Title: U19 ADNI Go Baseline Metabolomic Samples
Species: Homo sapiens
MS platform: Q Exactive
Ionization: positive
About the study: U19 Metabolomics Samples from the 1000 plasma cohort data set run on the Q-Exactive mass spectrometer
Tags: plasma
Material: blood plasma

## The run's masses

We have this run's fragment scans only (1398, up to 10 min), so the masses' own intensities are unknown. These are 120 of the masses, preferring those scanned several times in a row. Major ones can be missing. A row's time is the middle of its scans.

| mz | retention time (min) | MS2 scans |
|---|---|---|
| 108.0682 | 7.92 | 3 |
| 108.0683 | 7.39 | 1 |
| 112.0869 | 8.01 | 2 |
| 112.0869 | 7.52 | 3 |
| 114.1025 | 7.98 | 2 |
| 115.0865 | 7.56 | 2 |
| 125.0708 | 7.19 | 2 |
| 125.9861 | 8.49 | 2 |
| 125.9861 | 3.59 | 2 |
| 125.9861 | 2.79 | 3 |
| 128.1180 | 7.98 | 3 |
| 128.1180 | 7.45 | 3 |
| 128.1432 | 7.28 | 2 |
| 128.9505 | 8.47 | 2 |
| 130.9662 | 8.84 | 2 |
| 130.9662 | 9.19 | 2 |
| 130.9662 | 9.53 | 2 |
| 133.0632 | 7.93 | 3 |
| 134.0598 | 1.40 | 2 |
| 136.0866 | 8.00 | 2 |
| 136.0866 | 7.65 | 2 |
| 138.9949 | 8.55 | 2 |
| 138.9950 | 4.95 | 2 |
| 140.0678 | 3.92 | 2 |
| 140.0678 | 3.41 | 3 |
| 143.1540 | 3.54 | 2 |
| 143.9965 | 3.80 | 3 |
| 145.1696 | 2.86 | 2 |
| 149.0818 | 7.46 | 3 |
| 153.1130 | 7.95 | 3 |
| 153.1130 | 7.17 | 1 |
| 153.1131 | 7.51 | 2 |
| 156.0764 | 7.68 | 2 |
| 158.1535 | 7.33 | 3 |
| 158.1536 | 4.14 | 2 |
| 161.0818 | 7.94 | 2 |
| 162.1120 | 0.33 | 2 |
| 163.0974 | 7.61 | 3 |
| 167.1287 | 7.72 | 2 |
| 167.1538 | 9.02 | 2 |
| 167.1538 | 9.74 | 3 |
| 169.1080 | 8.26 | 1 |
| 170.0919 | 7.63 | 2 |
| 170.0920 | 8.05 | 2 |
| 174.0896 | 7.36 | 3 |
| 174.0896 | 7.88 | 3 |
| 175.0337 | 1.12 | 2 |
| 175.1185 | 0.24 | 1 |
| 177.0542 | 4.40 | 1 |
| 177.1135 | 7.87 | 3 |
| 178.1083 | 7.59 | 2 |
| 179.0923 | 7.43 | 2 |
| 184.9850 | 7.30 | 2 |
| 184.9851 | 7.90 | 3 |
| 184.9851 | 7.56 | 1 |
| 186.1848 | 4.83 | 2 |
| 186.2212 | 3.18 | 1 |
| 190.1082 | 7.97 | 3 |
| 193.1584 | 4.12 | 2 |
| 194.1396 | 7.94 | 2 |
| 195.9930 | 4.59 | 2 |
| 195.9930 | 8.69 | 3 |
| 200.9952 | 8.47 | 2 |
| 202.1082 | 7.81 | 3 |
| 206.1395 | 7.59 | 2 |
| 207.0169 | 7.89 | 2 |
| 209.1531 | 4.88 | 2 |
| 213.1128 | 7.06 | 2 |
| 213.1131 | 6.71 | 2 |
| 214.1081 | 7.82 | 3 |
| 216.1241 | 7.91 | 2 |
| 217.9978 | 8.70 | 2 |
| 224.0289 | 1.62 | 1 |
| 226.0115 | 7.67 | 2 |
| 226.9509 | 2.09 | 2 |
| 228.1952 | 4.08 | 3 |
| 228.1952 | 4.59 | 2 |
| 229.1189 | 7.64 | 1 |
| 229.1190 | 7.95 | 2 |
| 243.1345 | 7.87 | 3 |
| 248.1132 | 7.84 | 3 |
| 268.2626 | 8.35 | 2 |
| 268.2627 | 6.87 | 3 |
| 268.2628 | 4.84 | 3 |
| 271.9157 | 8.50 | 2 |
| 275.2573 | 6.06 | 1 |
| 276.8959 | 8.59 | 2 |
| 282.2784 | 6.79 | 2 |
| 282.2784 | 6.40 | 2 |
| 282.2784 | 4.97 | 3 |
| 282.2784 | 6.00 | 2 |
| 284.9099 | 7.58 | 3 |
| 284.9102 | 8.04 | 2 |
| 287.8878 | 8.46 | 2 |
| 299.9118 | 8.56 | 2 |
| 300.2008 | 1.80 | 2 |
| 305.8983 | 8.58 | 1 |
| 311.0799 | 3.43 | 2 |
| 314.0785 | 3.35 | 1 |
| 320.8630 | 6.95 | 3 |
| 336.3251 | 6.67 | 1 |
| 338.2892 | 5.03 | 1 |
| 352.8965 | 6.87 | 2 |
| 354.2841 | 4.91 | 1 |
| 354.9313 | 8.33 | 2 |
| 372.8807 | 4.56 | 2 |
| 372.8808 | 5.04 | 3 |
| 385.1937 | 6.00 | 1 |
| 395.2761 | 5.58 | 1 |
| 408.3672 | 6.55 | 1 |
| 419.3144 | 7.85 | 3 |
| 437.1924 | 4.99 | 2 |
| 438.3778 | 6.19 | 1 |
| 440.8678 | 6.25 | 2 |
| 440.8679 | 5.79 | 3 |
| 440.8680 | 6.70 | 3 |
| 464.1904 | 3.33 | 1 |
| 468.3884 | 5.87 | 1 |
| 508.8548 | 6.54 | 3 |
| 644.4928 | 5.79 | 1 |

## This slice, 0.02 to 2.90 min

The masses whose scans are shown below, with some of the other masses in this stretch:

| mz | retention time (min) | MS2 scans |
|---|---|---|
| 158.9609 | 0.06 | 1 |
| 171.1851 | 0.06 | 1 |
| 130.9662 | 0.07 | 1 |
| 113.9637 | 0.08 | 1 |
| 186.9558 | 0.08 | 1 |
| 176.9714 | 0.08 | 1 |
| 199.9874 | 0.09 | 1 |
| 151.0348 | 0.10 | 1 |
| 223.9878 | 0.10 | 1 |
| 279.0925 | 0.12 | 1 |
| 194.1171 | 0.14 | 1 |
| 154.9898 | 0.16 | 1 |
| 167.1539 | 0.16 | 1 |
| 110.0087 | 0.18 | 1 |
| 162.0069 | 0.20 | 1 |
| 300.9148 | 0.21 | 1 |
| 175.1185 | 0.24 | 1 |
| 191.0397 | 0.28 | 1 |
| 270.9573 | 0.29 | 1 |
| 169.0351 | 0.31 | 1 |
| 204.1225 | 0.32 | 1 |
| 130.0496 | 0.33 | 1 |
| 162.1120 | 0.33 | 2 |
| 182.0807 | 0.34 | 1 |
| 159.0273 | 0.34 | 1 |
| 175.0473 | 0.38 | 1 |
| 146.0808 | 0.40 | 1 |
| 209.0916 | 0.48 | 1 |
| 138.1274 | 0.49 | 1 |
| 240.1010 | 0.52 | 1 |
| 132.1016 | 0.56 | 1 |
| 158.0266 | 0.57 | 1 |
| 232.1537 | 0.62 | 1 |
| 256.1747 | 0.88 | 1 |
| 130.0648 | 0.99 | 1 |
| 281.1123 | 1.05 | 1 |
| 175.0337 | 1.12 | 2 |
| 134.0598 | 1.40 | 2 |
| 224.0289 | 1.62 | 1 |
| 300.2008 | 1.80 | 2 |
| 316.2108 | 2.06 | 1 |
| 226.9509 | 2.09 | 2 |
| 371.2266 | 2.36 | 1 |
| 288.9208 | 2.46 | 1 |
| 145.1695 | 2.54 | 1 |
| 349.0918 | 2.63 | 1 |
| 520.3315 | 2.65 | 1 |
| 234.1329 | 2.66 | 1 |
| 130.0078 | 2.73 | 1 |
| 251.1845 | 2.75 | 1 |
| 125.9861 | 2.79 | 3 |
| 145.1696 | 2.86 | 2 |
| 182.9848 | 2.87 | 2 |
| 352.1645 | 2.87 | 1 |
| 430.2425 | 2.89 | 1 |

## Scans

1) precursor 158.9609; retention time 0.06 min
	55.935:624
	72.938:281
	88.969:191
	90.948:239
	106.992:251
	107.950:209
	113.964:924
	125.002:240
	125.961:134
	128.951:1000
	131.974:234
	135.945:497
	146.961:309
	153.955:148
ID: Reads as inorganic or metal-containing ion. Estimated probability 0.80.

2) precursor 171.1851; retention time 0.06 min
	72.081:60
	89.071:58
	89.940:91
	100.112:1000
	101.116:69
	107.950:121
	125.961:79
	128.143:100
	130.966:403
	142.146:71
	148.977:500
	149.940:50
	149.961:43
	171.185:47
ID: Composition C10H23N2+; not identified further. This scan alone may not settle the call. Much of the strong signal is not assigned to this ion.

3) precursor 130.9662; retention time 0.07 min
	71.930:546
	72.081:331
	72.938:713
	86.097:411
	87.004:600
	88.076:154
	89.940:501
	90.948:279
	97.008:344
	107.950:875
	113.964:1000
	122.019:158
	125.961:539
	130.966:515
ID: Likely iron adduct ion: FeC2H5NO2+. Estimated probability 0.97.

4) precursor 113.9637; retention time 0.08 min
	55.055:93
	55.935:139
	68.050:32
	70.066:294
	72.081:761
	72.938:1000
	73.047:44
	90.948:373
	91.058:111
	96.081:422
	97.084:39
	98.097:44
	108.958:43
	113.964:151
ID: Likely iron adduct ion: FeC2H4NO+. This scan alone may not settle the call. Estimated probability 0.95.

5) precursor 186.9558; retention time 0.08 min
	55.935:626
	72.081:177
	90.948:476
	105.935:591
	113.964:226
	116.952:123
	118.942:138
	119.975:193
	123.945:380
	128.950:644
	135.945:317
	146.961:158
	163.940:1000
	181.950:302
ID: Reads as inorganic or metal-containing ion. Estimated probability 0.80.

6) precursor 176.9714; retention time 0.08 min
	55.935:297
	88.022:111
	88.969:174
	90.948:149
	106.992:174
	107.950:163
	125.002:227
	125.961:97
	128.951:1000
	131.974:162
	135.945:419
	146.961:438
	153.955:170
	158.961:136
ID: Reads as inorganic or metal-containing ion. Estimated probability 0.80.

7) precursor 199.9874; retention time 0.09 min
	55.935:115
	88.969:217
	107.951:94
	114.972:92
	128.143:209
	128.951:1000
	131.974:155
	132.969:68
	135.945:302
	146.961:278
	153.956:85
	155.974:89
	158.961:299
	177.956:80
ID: Reads as inorganic or metal-containing ion. Estimated probability 0.80.

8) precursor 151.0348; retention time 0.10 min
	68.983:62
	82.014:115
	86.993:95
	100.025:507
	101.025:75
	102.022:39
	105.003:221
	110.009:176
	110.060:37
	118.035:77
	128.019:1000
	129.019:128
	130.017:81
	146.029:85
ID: Likely magnesium adduct ion: MgC5H7N2O2+. Estimated probability 0.79.

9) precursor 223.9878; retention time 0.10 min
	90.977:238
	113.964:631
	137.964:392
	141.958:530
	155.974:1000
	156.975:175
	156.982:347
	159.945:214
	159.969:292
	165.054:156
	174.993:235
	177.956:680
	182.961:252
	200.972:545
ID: Reads as inorganic or metal-containing ion. Estimated probability 0.80.

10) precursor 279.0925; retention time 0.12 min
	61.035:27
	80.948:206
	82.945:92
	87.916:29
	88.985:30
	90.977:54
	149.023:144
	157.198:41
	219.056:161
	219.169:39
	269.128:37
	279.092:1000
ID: Composition C18H16OP+; not identified further. This scan alone may not settle the call.

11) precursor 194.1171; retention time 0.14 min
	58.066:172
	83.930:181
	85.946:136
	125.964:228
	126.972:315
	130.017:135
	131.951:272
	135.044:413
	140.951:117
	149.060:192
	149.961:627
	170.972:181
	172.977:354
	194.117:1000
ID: Composition C11H16NO2+; not identified further. This scan alone may not settle the call. Much of the strong signal is not assigned to this ion.

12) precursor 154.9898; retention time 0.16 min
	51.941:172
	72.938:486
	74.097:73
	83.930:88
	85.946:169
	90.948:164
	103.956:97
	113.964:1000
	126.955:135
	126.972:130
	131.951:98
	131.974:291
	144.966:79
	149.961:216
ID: Reads as inorganic or metal-containing ion. Estimated probability 0.80.

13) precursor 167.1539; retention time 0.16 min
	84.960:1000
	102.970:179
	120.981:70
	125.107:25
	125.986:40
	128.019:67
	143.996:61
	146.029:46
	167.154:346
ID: Ion formula probably C10H19N2+. This spectrum alone may not be enough to confirm it. Much of the strong signal is not assigned to this ion.

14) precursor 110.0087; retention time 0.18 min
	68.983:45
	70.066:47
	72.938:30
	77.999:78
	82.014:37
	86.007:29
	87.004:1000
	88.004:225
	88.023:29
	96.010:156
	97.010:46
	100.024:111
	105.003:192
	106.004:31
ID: Likely magnesium adduct ion: MgC3H4NO2+. Estimated probability 0.94.

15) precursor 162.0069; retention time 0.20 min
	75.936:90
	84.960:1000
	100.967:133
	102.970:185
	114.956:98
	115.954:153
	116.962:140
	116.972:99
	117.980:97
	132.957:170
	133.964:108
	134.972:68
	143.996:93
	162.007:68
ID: Reads as inorganic or metal-containing ion. Estimated probability 0.80.

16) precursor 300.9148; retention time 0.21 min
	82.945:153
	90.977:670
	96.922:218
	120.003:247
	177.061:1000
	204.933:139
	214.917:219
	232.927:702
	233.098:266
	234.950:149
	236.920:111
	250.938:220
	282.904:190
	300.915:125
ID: Reads as inorganic or metal-containing ion. Estimated probability 0.80.

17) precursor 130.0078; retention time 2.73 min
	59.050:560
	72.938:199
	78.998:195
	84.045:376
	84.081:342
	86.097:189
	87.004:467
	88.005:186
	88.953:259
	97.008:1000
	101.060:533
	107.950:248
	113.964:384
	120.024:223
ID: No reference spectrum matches. No confident formula.

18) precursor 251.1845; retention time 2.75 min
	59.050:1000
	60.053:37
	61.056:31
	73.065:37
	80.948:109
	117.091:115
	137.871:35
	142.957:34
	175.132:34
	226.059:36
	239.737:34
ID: Tentatively Tetrapropylene glycol, CC(O)COC(C)COC(C)COC(C)CO (C12H26O5, [M+H]+). Estimated probability 0.51. Likely class: Organooxygen compounds.
Structure candidates for C12H26O5 [M+H]+, most likely first:
Tetrapropylene glycol, CC(O)COC(C)COC(C)COC(C)CO, p=0.51
CC(O)COCC(C)OC(C)COCC(C)O, p=0.07
1-[2-[2-(2-hydroxypropoxy)propoxy]propoxy]propan-2-ol, CC(O)COCC(C)OCC(C)OCC(C)O, p=0.06
3-[3-[3-(3-hydroxypropoxy)propoxy]propoxy]propan-1-ol, OCCCOCCCOCCCOCCCO, p=0.04
none of these, p=0.32
Peaks:
m/z 59.050 C3H7O+
m/z 117.091 C6H13O2+

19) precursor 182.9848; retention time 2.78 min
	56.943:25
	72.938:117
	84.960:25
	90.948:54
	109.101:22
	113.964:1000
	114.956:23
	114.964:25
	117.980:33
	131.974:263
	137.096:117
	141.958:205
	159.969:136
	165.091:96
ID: Reads as inorganic or metal-containing ion. Estimated probability 0.80.

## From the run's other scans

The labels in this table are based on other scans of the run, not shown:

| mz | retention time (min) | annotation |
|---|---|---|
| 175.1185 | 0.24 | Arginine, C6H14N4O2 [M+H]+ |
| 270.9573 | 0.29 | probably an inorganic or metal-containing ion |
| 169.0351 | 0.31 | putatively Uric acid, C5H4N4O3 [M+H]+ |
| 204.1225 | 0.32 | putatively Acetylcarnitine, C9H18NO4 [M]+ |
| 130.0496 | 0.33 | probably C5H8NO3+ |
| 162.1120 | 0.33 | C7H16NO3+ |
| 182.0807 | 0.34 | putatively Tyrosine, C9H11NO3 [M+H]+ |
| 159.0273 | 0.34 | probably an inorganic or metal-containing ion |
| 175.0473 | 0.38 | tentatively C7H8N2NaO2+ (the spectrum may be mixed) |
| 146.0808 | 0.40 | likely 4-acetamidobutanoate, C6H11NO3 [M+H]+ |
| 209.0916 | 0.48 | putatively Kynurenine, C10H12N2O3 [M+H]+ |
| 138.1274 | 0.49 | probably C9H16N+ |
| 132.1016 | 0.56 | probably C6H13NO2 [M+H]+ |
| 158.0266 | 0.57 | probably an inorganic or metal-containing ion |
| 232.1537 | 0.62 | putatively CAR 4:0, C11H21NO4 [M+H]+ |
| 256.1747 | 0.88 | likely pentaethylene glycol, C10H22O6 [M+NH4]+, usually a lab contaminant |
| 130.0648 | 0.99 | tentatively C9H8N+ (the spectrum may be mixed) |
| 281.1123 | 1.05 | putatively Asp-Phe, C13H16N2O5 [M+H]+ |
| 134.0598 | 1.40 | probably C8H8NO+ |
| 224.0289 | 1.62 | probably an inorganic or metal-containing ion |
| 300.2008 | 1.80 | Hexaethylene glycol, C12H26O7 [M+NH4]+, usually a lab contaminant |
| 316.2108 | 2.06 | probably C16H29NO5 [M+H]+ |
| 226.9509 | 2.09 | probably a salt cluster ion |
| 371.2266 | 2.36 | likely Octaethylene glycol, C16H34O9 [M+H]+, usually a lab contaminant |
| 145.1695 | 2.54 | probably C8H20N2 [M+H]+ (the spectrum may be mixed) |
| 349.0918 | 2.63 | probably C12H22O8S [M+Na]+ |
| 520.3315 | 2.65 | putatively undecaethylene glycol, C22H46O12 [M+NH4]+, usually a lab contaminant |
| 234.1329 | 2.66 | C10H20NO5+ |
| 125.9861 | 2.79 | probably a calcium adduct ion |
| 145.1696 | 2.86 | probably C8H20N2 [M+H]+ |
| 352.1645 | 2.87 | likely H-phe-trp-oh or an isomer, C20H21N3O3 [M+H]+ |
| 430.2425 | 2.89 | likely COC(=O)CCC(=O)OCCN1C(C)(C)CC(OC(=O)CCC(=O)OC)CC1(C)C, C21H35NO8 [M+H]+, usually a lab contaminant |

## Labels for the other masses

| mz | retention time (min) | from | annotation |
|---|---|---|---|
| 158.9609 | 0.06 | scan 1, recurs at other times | probably an inorganic or metal-containing ion (perhaps background, or a peak's tail) |
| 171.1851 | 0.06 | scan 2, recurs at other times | probably C10H23N2+ (the spectrum may be mixed) (perhaps background, or a peak's tail) |
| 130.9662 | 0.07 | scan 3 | probably an iron adduct ion |
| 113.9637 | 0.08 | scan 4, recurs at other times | probably an iron adduct ion (perhaps background, or a peak's tail) |
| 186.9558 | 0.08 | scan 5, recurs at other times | probably an inorganic or metal-containing ion (perhaps background, or a peak's tail) |
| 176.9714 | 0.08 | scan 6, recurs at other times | probably an inorganic or metal-containing ion (perhaps background, or a peak's tail) |
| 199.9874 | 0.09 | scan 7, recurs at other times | probably an inorganic or metal-containing ion (perhaps background, or a peak's tail) |
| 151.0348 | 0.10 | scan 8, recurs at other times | probably a magnesium adduct ion (perhaps background, or a peak's tail) |
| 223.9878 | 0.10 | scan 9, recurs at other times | probably an inorganic or metal-containing ion (perhaps background, or a peak's tail) |
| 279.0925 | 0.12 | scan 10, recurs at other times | probably C18H16OP+ (perhaps background, or a peak's tail) |
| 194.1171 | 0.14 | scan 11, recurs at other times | probably C11H16NO2+ (the spectrum may be mixed) (perhaps background, or a peak's tail) |
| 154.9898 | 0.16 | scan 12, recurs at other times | probably an inorganic or metal-containing ion (perhaps background, or a peak's tail) |
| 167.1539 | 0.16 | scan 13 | tentatively C10H19N2+ (the spectrum may be mixed) |
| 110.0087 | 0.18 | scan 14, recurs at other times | probably a magnesium adduct ion (perhaps background, or a peak's tail) |
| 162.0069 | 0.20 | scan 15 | probably an inorganic or metal-containing ion |
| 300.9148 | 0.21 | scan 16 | probably an inorganic or metal-containing ion |
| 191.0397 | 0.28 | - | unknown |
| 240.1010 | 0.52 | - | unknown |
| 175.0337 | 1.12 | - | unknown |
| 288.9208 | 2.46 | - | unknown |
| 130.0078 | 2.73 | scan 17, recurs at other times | unknown (perhaps background, or a peak's tail) |
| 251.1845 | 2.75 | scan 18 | tentatively Tetrapropylene glycol, C12H26O5 [M+H]+, usually a lab contaminant |
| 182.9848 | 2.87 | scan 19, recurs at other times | probably an inorganic or metal-containing ion (perhaps background, or a peak's tail) |